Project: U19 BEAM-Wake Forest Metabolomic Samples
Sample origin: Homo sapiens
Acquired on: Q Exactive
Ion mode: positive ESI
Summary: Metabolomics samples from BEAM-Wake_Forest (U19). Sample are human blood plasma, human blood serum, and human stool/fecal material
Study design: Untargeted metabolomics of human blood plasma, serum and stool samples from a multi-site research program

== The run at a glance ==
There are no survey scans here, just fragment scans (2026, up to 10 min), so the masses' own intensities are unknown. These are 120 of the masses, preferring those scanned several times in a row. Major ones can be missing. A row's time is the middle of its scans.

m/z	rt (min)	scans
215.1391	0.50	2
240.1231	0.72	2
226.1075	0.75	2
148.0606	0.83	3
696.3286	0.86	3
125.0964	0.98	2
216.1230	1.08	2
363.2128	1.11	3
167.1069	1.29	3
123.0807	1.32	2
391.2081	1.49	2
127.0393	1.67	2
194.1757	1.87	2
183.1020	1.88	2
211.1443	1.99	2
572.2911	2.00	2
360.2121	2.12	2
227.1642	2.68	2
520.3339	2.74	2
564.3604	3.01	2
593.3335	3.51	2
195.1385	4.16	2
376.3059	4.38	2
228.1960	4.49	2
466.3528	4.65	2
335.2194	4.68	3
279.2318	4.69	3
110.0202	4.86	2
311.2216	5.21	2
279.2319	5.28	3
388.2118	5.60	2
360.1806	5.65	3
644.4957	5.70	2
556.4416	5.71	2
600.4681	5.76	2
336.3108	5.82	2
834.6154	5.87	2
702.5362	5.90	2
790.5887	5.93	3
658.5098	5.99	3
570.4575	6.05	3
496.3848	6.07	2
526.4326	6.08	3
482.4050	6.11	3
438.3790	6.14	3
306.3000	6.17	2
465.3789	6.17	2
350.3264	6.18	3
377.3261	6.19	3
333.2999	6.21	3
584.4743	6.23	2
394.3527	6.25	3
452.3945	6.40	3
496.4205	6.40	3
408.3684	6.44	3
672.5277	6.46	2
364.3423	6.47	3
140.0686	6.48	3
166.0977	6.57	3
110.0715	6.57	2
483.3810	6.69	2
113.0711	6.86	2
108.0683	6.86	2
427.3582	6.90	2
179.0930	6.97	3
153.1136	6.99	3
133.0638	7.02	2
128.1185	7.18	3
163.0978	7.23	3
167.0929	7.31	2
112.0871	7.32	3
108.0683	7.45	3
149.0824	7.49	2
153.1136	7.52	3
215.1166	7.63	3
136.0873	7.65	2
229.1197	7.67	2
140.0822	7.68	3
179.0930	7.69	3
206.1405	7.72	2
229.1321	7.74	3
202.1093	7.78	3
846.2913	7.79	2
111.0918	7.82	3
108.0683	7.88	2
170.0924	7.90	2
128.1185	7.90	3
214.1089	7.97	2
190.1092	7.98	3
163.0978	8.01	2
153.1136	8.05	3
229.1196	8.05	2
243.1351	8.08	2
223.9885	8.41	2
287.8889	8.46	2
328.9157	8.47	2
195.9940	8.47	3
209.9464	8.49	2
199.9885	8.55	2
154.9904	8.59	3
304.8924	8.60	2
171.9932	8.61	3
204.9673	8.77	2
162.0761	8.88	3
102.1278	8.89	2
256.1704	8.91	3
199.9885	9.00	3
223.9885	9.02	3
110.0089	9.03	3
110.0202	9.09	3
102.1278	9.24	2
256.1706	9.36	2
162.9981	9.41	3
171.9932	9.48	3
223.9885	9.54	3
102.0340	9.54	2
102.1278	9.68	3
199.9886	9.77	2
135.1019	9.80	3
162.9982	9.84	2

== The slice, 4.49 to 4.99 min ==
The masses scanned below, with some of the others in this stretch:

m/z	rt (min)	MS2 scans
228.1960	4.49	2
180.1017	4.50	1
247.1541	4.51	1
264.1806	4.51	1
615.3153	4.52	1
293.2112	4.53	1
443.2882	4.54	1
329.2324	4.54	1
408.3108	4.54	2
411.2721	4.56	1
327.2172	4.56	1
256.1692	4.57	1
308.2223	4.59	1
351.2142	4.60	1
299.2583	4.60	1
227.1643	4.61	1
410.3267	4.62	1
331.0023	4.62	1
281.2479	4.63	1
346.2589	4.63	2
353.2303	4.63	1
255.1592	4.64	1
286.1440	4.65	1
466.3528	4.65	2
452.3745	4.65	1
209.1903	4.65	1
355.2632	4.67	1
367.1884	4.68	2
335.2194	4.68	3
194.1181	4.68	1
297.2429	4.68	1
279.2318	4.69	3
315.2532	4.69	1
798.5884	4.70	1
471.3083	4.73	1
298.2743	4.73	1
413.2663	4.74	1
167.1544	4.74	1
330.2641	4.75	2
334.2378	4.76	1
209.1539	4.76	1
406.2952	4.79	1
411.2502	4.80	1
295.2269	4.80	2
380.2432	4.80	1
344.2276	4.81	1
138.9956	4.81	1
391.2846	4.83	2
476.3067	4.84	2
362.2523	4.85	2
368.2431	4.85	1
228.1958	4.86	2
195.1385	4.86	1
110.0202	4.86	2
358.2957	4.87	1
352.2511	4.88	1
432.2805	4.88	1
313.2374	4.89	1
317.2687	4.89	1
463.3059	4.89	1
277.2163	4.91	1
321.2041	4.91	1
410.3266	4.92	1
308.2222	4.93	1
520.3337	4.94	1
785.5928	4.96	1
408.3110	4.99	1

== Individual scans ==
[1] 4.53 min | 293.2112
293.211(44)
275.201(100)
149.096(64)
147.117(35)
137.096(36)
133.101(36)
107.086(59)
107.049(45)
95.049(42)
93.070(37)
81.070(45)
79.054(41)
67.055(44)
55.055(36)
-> The ion is C18H29O3+.
Peak formulas, by exact mass:
  55.055 = C4H7+
  67.055 = C5H7+
  79.054 = C6H7+
  81.070 = C6H9+
  93.070 = C7H9+
  95.049 = C6H7O+ (loss of C12H22O2)
  107.049 = C7H7O+ (loss of C11H22O2)
  107.086 = C8H11+ (loss of C10H18O3)
  133.101 = C10H13+ (loss of C8H16O3)
  137.096 = C9H13O+ (loss of C9H16O2)
  147.117 = C11H15+ (loss of C7H14O3)
  149.096 = C10H13O+ (loss of C8H16O2)
  275.201 = C18H27O2+ (loss of H2O)
  293.211 = precursor

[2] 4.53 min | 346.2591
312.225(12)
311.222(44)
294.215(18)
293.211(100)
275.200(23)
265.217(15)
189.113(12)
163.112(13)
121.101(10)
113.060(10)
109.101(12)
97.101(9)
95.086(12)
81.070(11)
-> Ion C18H36NO5+, likely [M+NH4]+ of C18H32O5; structure open.
Peak formulas, by exact mass:
  81.070 = C6H9+
  95.086 = C7H11+
  97.101 = C7H13+
  109.101 = C8H13+
  113.060 = C6H9O2+
  121.101 = C9H13+
  163.112 = C11H15O+
  189.113 = C9H17O4+ (loss of C9H19NO)
  265.217 = C17H29O2+
  275.200 = C18H27O2+
  293.211 = C18H29O3+ (loss of 2 H2O + NH3)
  311.222 = C18H31O4+ (loss of H2O + NH3)

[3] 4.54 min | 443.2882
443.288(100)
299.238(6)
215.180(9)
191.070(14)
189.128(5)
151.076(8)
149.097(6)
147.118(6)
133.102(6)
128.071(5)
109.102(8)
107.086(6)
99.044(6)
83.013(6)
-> Ion C24H40N2NaO4+, likely [M+Na]+ of C24H40N2O4; structure open. This ion alone may not settle the call.
Peak formulas, by exact mass:
  83.013 = C4H3O2+
  99.044 = C5H7O2+
  107.086 = C8H11+
  109.102 = C8H13+
  128.071 = C6H10NO2+
  133.102 = C10H13+
  147.118 = C11H15+
  149.097 = C10H13O+
  151.076 = C9H11O2+
  189.128 = C13H17O+
  191.070 = C11H11O3+
  215.180 = C16H23+
  299.238 = C21H31O+ (loss of C3H9N2NaO3)
  443.288 = precursor

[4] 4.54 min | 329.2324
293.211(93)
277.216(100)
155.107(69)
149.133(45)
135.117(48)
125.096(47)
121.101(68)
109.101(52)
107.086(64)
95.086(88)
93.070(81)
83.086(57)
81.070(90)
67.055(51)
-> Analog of FA 18:2;O; mass difference +31.9898, +O2. That gives C18H32O5 ([M+H]+). Treat the relationship as a lead only.
Peak formulas, by exact mass:
  67.055 = C5H7+
  81.070 = C6H9+
  83.086 = C6H11+
  93.070 = C7H9+
  95.086 = C7H11+
  107.086 = C8H11+
  109.101 = C8H13+
  121.101 = C9H13+
  125.096 = C8H13O+
  135.117 = C10H15+ (loss of C8H18O5)
  149.133 = C11H17+ (loss of C7H16O5)
  155.107 = C9H15O2+ (loss of C9H18O3)
  293.211 = C18H29O3+ (loss of 2 H2O)

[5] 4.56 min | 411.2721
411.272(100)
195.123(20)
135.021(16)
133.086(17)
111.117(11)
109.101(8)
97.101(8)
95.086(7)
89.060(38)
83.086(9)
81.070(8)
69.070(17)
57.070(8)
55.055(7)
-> Tentative composition C21H40NaO6+. This ion alone may not settle the call.
Peak formulas, by exact mass:
  55.055 = C4H7+
  57.070 = C4H9+
  69.070 = C5H9+
  81.070 = C6H9+
  83.086 = C6H11+
  95.086 = C7H11+
  97.101 = C7H13+
  109.101 = C8H13+
  111.117 = C8H15+
  195.123 = C8H19O5+
  411.272 = precursor

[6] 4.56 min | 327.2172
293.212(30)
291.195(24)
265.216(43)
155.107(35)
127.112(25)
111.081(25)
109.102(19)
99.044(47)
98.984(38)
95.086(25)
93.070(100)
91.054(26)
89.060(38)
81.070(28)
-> Tentative composition C18H31O5+.
Peak formulas, by exact mass:
  81.070 = C6H9+
  91.054 = C7H7+
  93.070 = C7H9+
  95.086 = C7H11+
  99.044 = C5H7O2+
  109.102 = C8H13+
  111.081 = C7H11O+
  127.112 = C8H15O+
  155.107 = C9H15O2+ (loss of C9H16O3)
  265.216 = C17H29O2+ (loss of CH2O3)
  291.195 = C18H27O3+ (loss of 2 H2O)

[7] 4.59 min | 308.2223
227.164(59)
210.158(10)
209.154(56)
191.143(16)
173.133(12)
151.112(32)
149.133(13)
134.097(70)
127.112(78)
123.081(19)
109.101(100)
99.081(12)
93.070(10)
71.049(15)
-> The ion is C18H30NO3+.
Peak formulas, by exact mass:
  71.049 = C4H7O+
  93.070 = C7H9+
  99.081 = C6H11O+
  109.101 = C8H13+ (loss of C10H17NO3)
  123.081 = C8H11O+ (loss of C10H19NO2)
  127.112 = C8H15O+ (loss of C10H15NO2)
  134.097 = C9H12N+ (loss of C9H18O3)
  149.133 = C11H17+ (loss of C7H13NO3)
  151.112 = C10H15O+ (loss of C8H15NO2)
  173.133 = C13H17+ (loss of C5H13NO3)
  191.143 = C13H19O+ (loss of C5H11NO2)
  209.154 = C13H21O2+ (loss of C5H9NO)
  227.164 = C13H23O3+ (loss of C5H7N)

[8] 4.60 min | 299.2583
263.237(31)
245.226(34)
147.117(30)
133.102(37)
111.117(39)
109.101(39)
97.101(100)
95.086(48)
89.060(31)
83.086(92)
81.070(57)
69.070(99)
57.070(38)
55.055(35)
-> The ion is C18H35O3+.
Peak formulas, by exact mass:
  55.055 = C4H7+
  57.070 = C4H9+
  69.070 = C5H9+
  81.070 = C6H9+
  83.086 = C6H11+
  95.086 = C7H11+
  97.101 = C7H13+
  109.101 = C8H13+ (loss of C10H22O3)
  111.117 = C8H15+ (loss of C10H20O3)
  133.102 = C10H13+
  147.117 = C11H15+
  245.226 = C18H29+ (loss of 3 H2O)
  263.237 = C18H31O+ (loss of 2 H2O)

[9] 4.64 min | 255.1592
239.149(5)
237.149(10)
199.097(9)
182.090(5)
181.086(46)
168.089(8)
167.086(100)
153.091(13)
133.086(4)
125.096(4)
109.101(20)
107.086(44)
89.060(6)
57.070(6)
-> The ion is C14H23O4+.
Peak formulas, by exact mass:
  57.070 = C4H9+ (loss of C10H14O4)
  107.086 = C8H11+ (loss of C6H12O4)
  109.101 = C8H13+ (loss of C6H10O4)
  125.096 = C8H13O+ (loss of C6H10O3)
  153.091 = C9H13O2+ (loss of C5H10O2)
  167.086 = C13H11+
  181.086 = C10H13O3+ (loss of C4H10O)
  199.097 = C10H15O4+ (loss of C4H8)
  237.149 = C14H21O3+ (loss of H2O)

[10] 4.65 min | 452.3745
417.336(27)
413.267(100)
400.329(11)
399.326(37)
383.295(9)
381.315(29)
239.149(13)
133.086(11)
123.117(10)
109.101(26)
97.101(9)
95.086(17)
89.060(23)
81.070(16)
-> Tentative composition C27H50NO4+.
Peak formulas, by exact mass:
  81.070 = C6H9+
  95.086 = C7H11+
  97.101 = C7H13+
  109.101 = C8H13+
  123.117 = C9H15+
  381.315 = C27H41O+
  399.326 = C27H43O2+ (loss of 2 H2O + NH3)
  417.336 = C27H45O3+ (loss of H2O + NH3)

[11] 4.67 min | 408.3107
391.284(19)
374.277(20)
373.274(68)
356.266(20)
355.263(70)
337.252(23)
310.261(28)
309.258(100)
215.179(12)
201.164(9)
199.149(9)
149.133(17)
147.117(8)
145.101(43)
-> Formula C24H38O4, ion [M+NH4]+. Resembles 12-Ketolithocholic acid (CC(CCC(=O)O)C1CCC2C3CCC4CC(O)CCC4(C)C3CC(=O)C12C) but not peak for peak; possibly an isomer.
Peak formulas, by exact mass:
  145.101 = C11H13+
  147.117 = C11H15+
  149.133 = C11H17+
  199.149 = C15H19+
  201.164 = C15H21+
  215.179 = C16H23+ (loss of C8H19NO4)
  309.258 = C23H33+
  337.252 = C24H33O+
  355.263 = C24H35O2+ (loss of 2 H2O + NH3)
  373.274 = C24H37O3+ (loss of H2O + NH3)
  391.284 = C24H39O4+ (loss of NH3)

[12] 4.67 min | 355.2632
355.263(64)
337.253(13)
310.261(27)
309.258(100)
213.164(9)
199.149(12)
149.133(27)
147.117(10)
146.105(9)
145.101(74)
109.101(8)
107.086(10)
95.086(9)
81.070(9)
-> The ion is C24H35O2+.
Peak formulas, by exact mass:
  81.070 = C6H9+
  95.086 = C7H11+
  107.086 = C8H11+
  109.101 = C8H13+
  145.101 = C11H13+
  147.117 = C11H15+
  149.133 = C11H17+
  199.149 = C15H19+ (loss of C9H16O2)
  213.164 = C16H21+ (loss of C8H14O2)
  309.258 = C23H33+ (loss of CH2O2)
  337.253 = C24H33O+ (loss of H2O)
  355.263 = precursor

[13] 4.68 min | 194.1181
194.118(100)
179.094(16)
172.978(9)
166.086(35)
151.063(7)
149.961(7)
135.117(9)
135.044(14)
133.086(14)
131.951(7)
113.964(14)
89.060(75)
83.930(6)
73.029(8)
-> Tentative composition C11H16NO2+.
Possible structures for C11H15NO2 [M+H]+ (probability):
  Ethyl 4-(dimethylamino)benzoate, CCOC(=O)c1ccc(N(C)C)cc1: 0.22
  something else: 0.78
Peak formulas, by exact mass:
  73.029 = C3H5O2+ (loss of C8H11N)
  135.044 = C8H7O2+ (loss of C3H9N)
  135.117 = C10H15+ (loss of CHNO2)
  166.086 = C9H12NO2+ (loss of C2H4)
  179.094 = C10H13NO2+•
  194.118 = precursor

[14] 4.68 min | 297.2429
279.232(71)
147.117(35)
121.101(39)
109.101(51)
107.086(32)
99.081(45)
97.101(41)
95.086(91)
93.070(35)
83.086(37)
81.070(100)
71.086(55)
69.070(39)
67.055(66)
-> Tentatively the lipid FA 18:1;O2 (C18H34O4, [M+H-H2O]+).
Peak formulas, by exact mass:
  67.055 = C5H7+
  69.070 = C5H9+
  71.086 = C5H11+
  81.070 = C6H9+
  83.086 = C6H11+
  93.070 = C7H9+
  95.086 = C7H11+
  97.101 = C7H13+
  99.081 = C6H11O+ (loss of C12H22O2)
  107.086 = C8H11+ (loss of C10H22O3)
  109.101 = C8H13+ (loss of C10H20O3)
  121.101 = C9H13+ (loss of C9H20O3)
  147.117 = C11H15+
  279.232 = C18H31O2+ (loss of H2O)

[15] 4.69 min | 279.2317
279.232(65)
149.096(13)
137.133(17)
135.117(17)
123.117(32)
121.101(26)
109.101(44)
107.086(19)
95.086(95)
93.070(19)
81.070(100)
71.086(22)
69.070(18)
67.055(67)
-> Appears at about the same time as scan 14, and together they fit one molecule, C18H34O4, as [M+H-H2O]+ there and [M+H-2H2O]+ here. So this ion is probably C18H31O2+.
Peak formulas, by exact mass:
  67.055 = C5H7+
  69.070 = C5H9+
  71.086 = C5H11+
  81.070 = C6H9+ (loss of C12H22O2)
  93.070 = C7H9+ (loss of C11H22O2)
  95.086 = C7H11+ (loss of C11H20O2)
  107.086 = C8H11+ (loss of C10H20O2)
  109.101 = C8H13+ (loss of C10H18O2)
  121.101 = C9H13+ (loss of C9H18O2)
  123.117 = C9H15+ (loss of C9H16O2)
  135.117 = C10H15+ (loss of C8H16O2)
  137.133 = C10H17+ (loss of C8H14O2)
  149.096 = C10H13O+ (loss of C8H18O)
  279.232 = precursor

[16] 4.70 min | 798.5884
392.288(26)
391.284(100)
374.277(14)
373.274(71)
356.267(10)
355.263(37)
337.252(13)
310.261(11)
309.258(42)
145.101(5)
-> Likely 12-Ketolithocholic acid, CC(CCC(=O)O)C1CCC2C3CCC4CC(O)CCC4(C)C3CC(=O)C12C or a close isomer (C24H38O4, [2M+NH4]+). Class: Steroids and steroid derivatives. This ion alone may not settle the call.
Peak formulas, by exact mass:
  145.101 = C11H13+
  309.258 = C23H33+
  337.252 = C24H33O+
  355.263 = C24H35O2+
  373.274 = C24H37O3+
  391.284 = C24H39O4+

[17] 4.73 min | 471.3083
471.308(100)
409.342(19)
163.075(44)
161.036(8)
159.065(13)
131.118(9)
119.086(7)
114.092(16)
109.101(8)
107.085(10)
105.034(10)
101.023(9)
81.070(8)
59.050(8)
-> Ion C27H44NaO5+, likely [M+Na]+ of C27H44O5; structure open. This ion alone may not settle the call.
Peak formulas, by exact mass:
  59.050 = C3H7O+
  81.070 = C6H9+
  101.023 = C4H5O3+
  105.034 = C7H5O+
  107.085 = C8H11+
  109.101 = C8H13+
  119.086 = C9H11+
  159.065 = C7H11O4+
  163.075 = C10H11O2+
  471.308 = precursor

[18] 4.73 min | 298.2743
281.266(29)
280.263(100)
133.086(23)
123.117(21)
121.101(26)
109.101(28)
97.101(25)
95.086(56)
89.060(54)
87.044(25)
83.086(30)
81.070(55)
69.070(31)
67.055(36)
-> Ion C18H36NO2+, likely [M+H]+ of C18H35NO2; structure open.
Peak formulas, by exact mass:
  67.055 = C5H7+
  69.070 = C5H9+
  81.070 = C6H9+
  83.086 = C6H11+
  87.044 = C4H7O2+
  95.086 = C7H11+
  97.101 = C7H13+
  109.101 = C8H13+ (loss of C10H23NO2)
  121.101 = C9H13+
  123.117 = C9H15+ (loss of C9H21NO2)
  280.263 = C18H34NO+ (loss of H2O)

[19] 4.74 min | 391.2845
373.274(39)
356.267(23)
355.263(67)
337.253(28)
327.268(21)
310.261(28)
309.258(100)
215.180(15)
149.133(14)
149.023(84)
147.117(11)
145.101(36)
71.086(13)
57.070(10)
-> Tentative: 12-Ketolithocholic acid (C24H38O4, [M+H]+), CC(CCC(=O)O)C1CCC2C3CCC4CC(O)CCC4(C)C3CC(=O)C12C, or a close isomer.
Peak formulas, by exact mass:
  145.101 = C11H13+
  147.117 = C11H15+
  149.023 = C8H5O3+
  149.133 = C11H17+
  215.180 = C16H23+ (loss of C8H16O4)
  309.258 = C23H33+
  327.268 = C23H35O+ (loss of CH2O2 + H2O)
  337.253 = C24H33O+ (loss of 3 H2O)
  355.263 = C24H35O2+ (loss of 2 H2O)
  373.274 = C24H37O3+ (loss of H2O)

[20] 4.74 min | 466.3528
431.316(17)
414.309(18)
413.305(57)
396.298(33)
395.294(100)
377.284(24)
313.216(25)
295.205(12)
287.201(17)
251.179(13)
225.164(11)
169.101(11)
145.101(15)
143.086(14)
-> Elutes with scan 17, and together they fit one molecule, C27H44O5, as [M+Na]+ there and [M+NH4]+ here. That would make the ion C27H48NO5+.
Possible structures for C27H44O5 [M+NH4]+ (probability):
  3alpha,12alpha-Dihydroxy-7-oxo-5beta-cholestan-26-oic acid, CC(CCCC(C)C1CCC2C3C(=O)CC4CC(O)CCC4(C)C3CC(O)C12C)C(=O)O: 0.15
  CC1(C)CCC(C(C)(O)C2CCC3(O)C4=CCC5CC(O)C(O)CC5(C)C4CCC23C)O1: 0.04
  something else: 0.81
Peak formulas, by exact mass:
  143.086 = C11H11+
  145.101 = C11H13+
  169.101 = C13H13+
  225.164 = C17H21+
  251.179 = C19H23+
  377.284 = C27H37O+
  395.294 = C27H39O2+
  413.305 = C27H41O3+ (loss of 2 H2O + NH3)
  431.316 = C27H43O4+ (loss of H2O + NH3)

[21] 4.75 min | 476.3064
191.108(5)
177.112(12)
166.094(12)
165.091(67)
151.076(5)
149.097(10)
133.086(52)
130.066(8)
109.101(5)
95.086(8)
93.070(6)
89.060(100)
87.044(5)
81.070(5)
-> Likely decaethylene glycol, OCCOCCOCCOCCOCCOCCOCCOCCOCCOCCO (C20H42O11, [M+NH4]+).
Possible structures for C20H42O11 [M+NH4]+ (probability):
  decaethylene glycol, OCCOCCOCCOCCOCCOCCOCCOCCOCCOCCO: 0.83
  something else: 0.17
Peak formulas, by exact mass:
  81.070 = C6H9+
  87.044 = C4H7O2+
  89.060 = C4H9O2+ (*CCOCCO)
  93.070 = C7H9+
  95.086 = C7H11+
  109.101 = C8H13+
  133.086 = C6H13O3+ (*CCOCCOCCO)
  149.097 = C10H13O+
  151.076 = C9H11O2+
  165.091 = C10H13O2+
  177.112 = C8H17O4+ (*CCOCCOCCOCCO)
  191.108 = C12H15O2+

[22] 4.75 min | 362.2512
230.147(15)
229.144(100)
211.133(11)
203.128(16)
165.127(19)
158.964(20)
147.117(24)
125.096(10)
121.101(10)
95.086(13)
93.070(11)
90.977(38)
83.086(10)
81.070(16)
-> Tentative composition C16H37NNaO6+. This ion alone may not settle the call.
Peak formulas, by exact mass:
  81.070 = C6H9+
  83.086 = C6H11+
  93.070 = C7H9+
  95.086 = C7H11+
  121.101 = C9H13+
  125.096 = C8H13O+
  147.117 = C11H15+
  165.127 = C11H17O+

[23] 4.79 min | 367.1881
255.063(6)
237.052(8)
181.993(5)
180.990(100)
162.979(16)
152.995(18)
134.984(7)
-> This mass peaks at the same time as that of scan 2, and together they fit one molecule, C18H32O5, as [M+NH4]+ there and [M+K]+ here. So this ion is probably C18H32KO5+.
Peak formulas, by exact mass:
  134.984 = C5H4KO2+
  152.995 = C5H6KO3+
  162.979 = C6H4KO3+
  180.990 = C6H6KO4+ (loss of C12H26O)
  237.052 = C10H14KO4+ (loss of C8H18O)
  255.063 = C10H16KO5+ (loss of C8H16)

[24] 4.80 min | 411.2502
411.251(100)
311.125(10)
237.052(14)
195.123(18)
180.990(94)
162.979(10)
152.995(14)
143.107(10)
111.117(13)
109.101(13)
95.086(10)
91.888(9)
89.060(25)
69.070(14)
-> Tentative composition C24H36NaO4+. This ion alone may not settle the call.
Peak formulas, by exact mass:
  69.070 = C5H9+
  95.086 = C7H11+
  109.101 = C8H13+
  111.117 = C8H15+
  143.107 = C8H15O2+
  411.251 = precursor

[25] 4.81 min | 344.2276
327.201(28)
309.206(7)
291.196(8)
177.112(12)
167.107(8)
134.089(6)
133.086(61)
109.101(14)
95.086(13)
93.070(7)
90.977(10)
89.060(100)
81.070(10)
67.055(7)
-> Tentatively heptaethylene glycol, OCCOCCOCCOCCOCCOCCOCCO (C14H30O8, [M+NH4]+).
Possible structures for C14H30O8 [M+NH4]+ (probability):
  heptaethylene glycol, OCCOCCOCCOCCOCCOCCOCCO: 0.58
  something else: 0.42
Peak formulas, by exact mass:
  67.055 = C5H7+
  81.070 = C6H9+
  89.060 = C4H9O2+
  93.070 = C7H9+
  95.086 = C7H11+
  109.101 = C8H13+
  133.086 = C6H13O3+
  167.107 = C10H15O2+
  177.112 = C8H17O4+
  327.201 = C14H31O8+ (loss of NH3)

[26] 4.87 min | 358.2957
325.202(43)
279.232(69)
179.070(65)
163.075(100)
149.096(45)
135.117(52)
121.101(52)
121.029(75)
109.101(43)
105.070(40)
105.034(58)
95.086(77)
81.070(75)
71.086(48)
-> Ion C20H40NO4+, likely [M+NH4]+ of C20H36O4; structure open.
Peak formulas, by exact mass:
  71.086 = C5H11+
  81.070 = C6H9+
  95.086 = C7H11+
  105.034 = C7H5O+
  105.070 = C8H9+
  109.101 = C8H13+
  121.029 = C7H5O2+
  121.101 = C9H13+
  135.117 = C10H15+
  149.096 = C10H13O+
  163.075 = C10H11O2+
  279.232 = C18H31O2+

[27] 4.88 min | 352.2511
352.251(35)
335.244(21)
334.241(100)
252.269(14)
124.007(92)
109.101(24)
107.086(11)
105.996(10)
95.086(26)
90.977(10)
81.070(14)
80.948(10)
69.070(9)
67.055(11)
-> Ion C17H38NO4S+, likely [M+H]+ of C17H37NO4S; structure open.
Peak formulas, by exact mass:
  67.055 = C5H7+
  69.070 = C5H9+
  81.070 = C6H9+
  95.086 = C7H11+
  105.996 = C2H4NO2S+
  107.086 = C8H11+
  109.101 = C8H13+
  124.007 = C2H6NO3S+
  252.269 = C17H34N+
  334.241 = C17H36NO3S+ (loss of H2O)
  352.251 = precursor

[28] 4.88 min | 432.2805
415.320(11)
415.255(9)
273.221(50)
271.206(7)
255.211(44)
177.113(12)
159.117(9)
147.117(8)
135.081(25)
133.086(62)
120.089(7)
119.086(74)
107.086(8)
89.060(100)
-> Tentatively Nonaethylene glycol, OCCOCCOCCOCCOCCOCCOCCOCCOCCO (C18H38O10, [M+NH4]+).
Possible structures for C18H38O10 [M+NH4]+ (probability):
  Nonaethylene glycol, OCCOCCOCCOCCOCCOCCOCCOCCOCCO: 0.65
  something else: 0.35
Peak formulas, by exact mass:
  89.060 = C4H9O2+
  107.086 = C8H11+
  119.086 = C9H11+
  133.086 = C6H13O3+
  135.081 = C9H11O+
  147.117 = C11H15+
  159.117 = C12H15+
  177.113 = C8H17O4+
  415.255 = C18H39O10+ (loss of NH3)

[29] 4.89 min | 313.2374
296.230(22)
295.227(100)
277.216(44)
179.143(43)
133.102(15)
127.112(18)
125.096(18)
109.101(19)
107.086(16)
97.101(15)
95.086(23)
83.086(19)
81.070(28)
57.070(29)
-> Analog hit: FA 18:2;O3 | [M+H-H2O]+ | delta +2.0157 | +H2. That gives C18H33O4+. Treat the relationship as a lead only.
Peak formulas, by exact mass:
  57.070 = C4H9+
  81.070 = C6H9+
  83.086 = C6H11+
  95.086 = C7H11+
  97.101 = C7H13+
  107.086 = C8H11+
  109.101 = C8H13+
  125.096 = C8H13O+ (loss of C10H20O3)
  127.112 = C8H15O+ (loss of C10H18O3)
  133.102 = C10H13+
  179.143 = C12H19O+ (loss of C6H14O3)
  277.216 = C18H29O2+ (loss of 2 H2O)
  295.227 = C18H31O3+ (loss of H2O)

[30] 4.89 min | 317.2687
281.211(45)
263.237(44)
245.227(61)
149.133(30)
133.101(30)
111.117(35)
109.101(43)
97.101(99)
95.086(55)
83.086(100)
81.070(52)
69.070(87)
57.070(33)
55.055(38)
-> Level 3: related to FA 18:1, with +H2O2 (+34.0055 Da). Formula C18H36O4, [M+H]+. Treat the relationship as a lead only.
Peak formulas, by exact mass:
  55.055 = C4H7+
  57.070 = C4H9+
  69.070 = C5H9+
  81.070 = C6H9+
  83.086 = C6H11+
  95.086 = C7H11+
  97.101 = C7H13+
  109.101 = C8H13+
  111.117 = C8H15+
  133.101 = C10H13+
  149.133 = C11H17+

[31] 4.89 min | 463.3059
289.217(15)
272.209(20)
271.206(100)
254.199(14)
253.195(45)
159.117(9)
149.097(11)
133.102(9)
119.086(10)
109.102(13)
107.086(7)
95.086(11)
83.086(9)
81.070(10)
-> Ion C27H43O6+, likely [M+H]+ of C27H42O6; structure open.
Peak formulas, by exact mass:
  81.070 = C6H9+
  83.086 = C6H11+
  95.086 = C7H11+
  107.086 = C8H11+
  109.102 = C8H13+
  119.086 = C9H11+
  133.102 = C10H13+
  149.097 = C10H13O+
  159.117 = C12H15+
  253.195 = C19H25+
  271.206 = C19H27O+ (loss of C8H16O5)
  289.217 = C19H29O2+ (loss of C8H14O4)

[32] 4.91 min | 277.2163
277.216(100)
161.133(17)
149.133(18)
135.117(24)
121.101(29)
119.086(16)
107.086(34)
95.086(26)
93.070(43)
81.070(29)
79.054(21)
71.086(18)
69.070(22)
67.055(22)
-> The ion is C18H29O2+.
Peak formulas, by exact mass:
  67.055 = C5H7+
  69.070 = C5H9+
  71.086 = C5H11+
  79.054 = C6H7+ (loss of C12H22O2)
  81.070 = C6H9+ (loss of C12H20O2)
  93.070 = C7H9+ (loss of C11H20O2)
  95.086 = C7H11+ (loss of C11H18O2)
  107.086 = C8H11+ (loss of C10H18O2)
  119.086 = C9H11+ (loss of C9H18O2)
  121.101 = C9H13+ (loss of C9H16O2)
  135.117 = C10H15+ (loss of C8H14O2)
  149.133 = C11H17+ (loss of C7H12O2)
  161.133 = C12H17+ (loss of C6H12O2)
  277.216 = precursor

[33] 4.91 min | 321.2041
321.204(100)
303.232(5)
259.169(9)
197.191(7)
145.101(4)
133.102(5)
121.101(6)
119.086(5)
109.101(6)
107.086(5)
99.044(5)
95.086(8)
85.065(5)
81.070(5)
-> Ion C17H30NaO4+, likely [M+Na]+ of C17H30O4; structure open. This ion alone may not settle the call.
Peak formulas, by exact mass:
  81.070 = C6H9+
  85.065 = C5H9O+
  95.086 = C7H11+
  99.044 = C5H7O2+
  107.086 = C8H11+
  109.101 = C8H13+
  119.086 = C9H11+
  121.101 = C9H13+
  133.102 = C10H13+
  145.101 = C11H13+
  197.191 = C13H25O+ (loss of C4H5NaO3)
  321.204 = precursor

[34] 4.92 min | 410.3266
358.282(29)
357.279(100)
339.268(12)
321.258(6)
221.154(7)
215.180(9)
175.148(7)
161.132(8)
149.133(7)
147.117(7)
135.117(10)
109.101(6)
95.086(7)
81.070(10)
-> [M+NH4]+ of Deoxycholic acid (C24H40O4); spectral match. C12CC(O)C3(C)C(C(C)CCC(=O)O)CCC3C1CCC1CC(O)CCC12C Alternative with the same formula: ChenoDeoxyCholic acid (CC(CCC(=O)O)C1CCC2C3C(O)CC4CC(O)CCC4(C)C3CCC12C).
Peak formulas, by exact mass:
  81.070 = C6H9+
  95.086 = C7H11+
  109.101 = C8H13+
  135.117 = C10H15+
  147.117 = C11H15+
  149.133 = C11H17+
  161.132 = C12H17+
  175.148 = C13H19+
  215.180 = C16H23+
  221.154 = C14H21O2+ (loss of C10H23NO2)
  321.258 = C24H33+
  339.268 = C24H35O+
  357.279 = C24H37O2+ (loss of 2 H2O + NH3)

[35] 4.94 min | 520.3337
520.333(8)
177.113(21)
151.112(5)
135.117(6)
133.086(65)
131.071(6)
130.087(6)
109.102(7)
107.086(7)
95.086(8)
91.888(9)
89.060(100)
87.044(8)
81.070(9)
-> Tentative composition C22H50NO12+. Class: Organooxygen compounds.
Peak formulas, by exact mass:
  81.070 = C6H9+
  87.044 = C4H7O2+
  89.060 = C4H9O2+
  95.086 = C7H11+
  107.086 = C8H11+
  109.102 = C8H13+
  131.071 = C6H11O3+
  133.086 = C6H13O3+
  135.117 = C10H15+
  151.112 = C10H15O+
  177.113 = C8H17O4+
  520.333 = precursor

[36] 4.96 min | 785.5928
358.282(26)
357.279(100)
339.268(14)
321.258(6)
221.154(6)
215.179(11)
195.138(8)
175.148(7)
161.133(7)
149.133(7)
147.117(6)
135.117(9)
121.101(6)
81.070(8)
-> Appears at about the same time as scan 34, and the two masses fit one molecule, C24H40O4, as [M+NH4]+ there and [2M+H]+ here. The ion is then C48H81O8+.
Peak formulas, by exact mass:
  81.070 = C6H9+
  121.101 = C9H13+
  135.117 = C10H15+
  147.117 = C11H15+
  149.133 = C11H17+
  161.133 = C12H17+
  175.148 = C13H19+
  195.138 = C12H19O2+
  215.179 = C16H23+
  221.154 = C14H21O2+
  321.258 = C24H33+
  339.268 = C24H35O+
  357.279 = C24H37O2+

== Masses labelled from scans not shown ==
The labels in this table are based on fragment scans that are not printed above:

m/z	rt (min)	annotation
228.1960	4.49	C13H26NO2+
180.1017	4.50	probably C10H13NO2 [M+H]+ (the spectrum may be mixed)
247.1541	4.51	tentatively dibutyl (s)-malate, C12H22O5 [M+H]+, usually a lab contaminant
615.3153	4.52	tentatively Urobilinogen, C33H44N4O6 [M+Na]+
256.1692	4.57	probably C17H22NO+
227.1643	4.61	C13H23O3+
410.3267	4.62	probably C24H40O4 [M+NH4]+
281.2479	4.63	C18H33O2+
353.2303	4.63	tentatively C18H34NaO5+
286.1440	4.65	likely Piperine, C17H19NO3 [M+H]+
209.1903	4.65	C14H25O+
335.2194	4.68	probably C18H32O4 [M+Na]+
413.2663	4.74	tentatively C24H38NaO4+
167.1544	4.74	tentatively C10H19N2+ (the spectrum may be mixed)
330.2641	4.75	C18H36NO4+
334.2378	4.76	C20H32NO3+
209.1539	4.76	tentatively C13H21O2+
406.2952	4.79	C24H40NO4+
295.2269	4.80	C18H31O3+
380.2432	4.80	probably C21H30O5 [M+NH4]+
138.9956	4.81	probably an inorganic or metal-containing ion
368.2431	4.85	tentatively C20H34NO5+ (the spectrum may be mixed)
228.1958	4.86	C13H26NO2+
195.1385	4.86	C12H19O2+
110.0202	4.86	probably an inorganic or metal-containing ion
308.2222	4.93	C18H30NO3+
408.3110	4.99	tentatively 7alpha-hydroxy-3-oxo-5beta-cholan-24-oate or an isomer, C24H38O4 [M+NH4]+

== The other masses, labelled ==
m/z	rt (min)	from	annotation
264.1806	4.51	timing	probably [M+NH4]+ of the molecule that gives 247.1541 (tentatively dibutyl (s)-malate), usually a lab contaminant
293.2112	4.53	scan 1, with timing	probably [M+H-2H2O]+ of the molecule that gives 329.2324 (C18H32O5)
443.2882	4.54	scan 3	probably C24H40N2O4 [M+Na]+
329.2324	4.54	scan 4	probably C18H32O5 [M+H]+
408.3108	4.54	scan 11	tentatively 12-Ketolithocholic acid or an isomer, C24H38O4 [M+NH4]+
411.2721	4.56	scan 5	tentatively C21H40NaO6+
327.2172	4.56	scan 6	tentatively C18H31O5+
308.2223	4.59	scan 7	C18H30NO3+
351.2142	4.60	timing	probably [M+Na]+ of the molecule that gives 329.2324 (C18H32O5)
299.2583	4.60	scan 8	C18H35O3+
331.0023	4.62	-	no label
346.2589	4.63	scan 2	probably C18H32O5 [M+NH4]+
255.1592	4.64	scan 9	C14H23O4+
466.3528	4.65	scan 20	probably C27H44O5 [M+NH4]+
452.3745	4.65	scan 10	tentatively C27H50NO4+
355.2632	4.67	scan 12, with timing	probably [M+H-2H2O]+ of the molecule that gives 798.5884 (likely 12-Ketolithocholic acid or an isomer)
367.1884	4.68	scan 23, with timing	probably [M+K]+ of the molecule that gives 346.2589 (C18H32O5)
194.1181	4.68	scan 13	tentatively C11H16NO2+
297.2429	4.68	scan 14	tentatively FA 18:1;O2, C18H34O4 [M+H-H2O]+
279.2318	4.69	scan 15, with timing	probably [M+H-2H2O]+ of the molecule that gives 297.2429 (tentatively FA 18:1;O2)
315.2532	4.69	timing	probably [M+H]+ of the molecule that gives 297.2429 (tentatively FA 18:1;O2)
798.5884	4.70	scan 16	likely 12-Ketolithocholic acid or an isomer, C24H38O4 [2M+NH4]+
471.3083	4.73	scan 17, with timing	probably [M+Na]+ of the molecule that gives 466.3528 (C27H44O5)
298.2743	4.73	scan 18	probably C18H35NO2 [M+H]+
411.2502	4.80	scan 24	tentatively C24H36NaO4+
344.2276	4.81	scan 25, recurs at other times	tentatively heptaethylene glycol, C14H30O8 [M+NH4]+, usually a lab contaminant (perhaps background, or a peak's tail)
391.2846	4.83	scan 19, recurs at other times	tentatively 12-Ketolithocholic acid or an isomer, C24H38O4 [M+H]+ (perhaps background, or a peak's tail)
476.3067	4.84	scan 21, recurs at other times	likely decaethylene glycol, C20H42O11 [M+NH4]+, usually a lab contaminant (perhaps background, or a peak's tail)
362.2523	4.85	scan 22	tentatively C16H37NNaO6+
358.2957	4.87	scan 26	probably C20H36O4 [M+NH4]+
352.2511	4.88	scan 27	probably C17H37NO4S [M+H]+
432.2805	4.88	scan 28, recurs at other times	tentatively Nonaethylene glycol, C18H38O10 [M+NH4]+, usually a lab contaminant (perhaps background, or a peak's tail)
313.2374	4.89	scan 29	C18H33O4+
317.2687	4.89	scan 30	probably C18H36O4 [M+H]+
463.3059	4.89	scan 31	probably C27H42O6 [M+H]+
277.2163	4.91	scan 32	C18H29O2+
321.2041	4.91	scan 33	probably C17H30O4 [M+Na]+
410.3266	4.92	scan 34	putatively Deoxycholic acid or an isomer, C24H40O4 [M+NH4]+
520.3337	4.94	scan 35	tentatively C22H50NO12+
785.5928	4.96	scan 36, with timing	probably [2M+H]+ of the molecule that gives 410.3266 (putatively Deoxycholic acid or an isomer)

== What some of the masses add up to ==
- At 4.51 min, 2 masses probably come from one molecule, tentatively dibutyl (s)-malate (C12H22O5), usually a lab contaminant: 247.1541 [M+H]+ and 264.1806 [M+NH4]+.
- At 4.54 min, 3 masses probably come from one molecule, C18H32O5: 329.2324 [M+H]+, 351.2142 [M+Na]+ and 293.2112 [M+H-2H2O]+.
- At 4.63 min, 2 masses probably come from one molecule, C18H32O5: 346.2589 [M+NH4]+ and 367.1884 [M+K]+.
- At 4.65 min, 2 masses probably come from one molecule, C27H44O5: 466.3528 [M+NH4]+ and 471.3083 [M+Na]+.
- At 4.68 min, 3 masses probably come from one molecule, tentatively FA 18:1;O2 (C18H34O4): 297.2429 [M+H-H2O]+, 315.2532 [M+H]+ and 279.2318 [M+H-2H2O]+.
- At 4.70 min, 2 masses probably come from one molecule, likely 12-Ketolithocholic acid or an isomer (C24H38O4): 798.5884 [2M+NH4]+ and 355.2632 [M+H-2H2O]+.
- At 4.92 min, 2 masses probably come from one molecule, putatively Deoxycholic acid or an isomer (C24H40O4): 410.3266 [M+NH4]+ and 785.5928 [2M+H]+.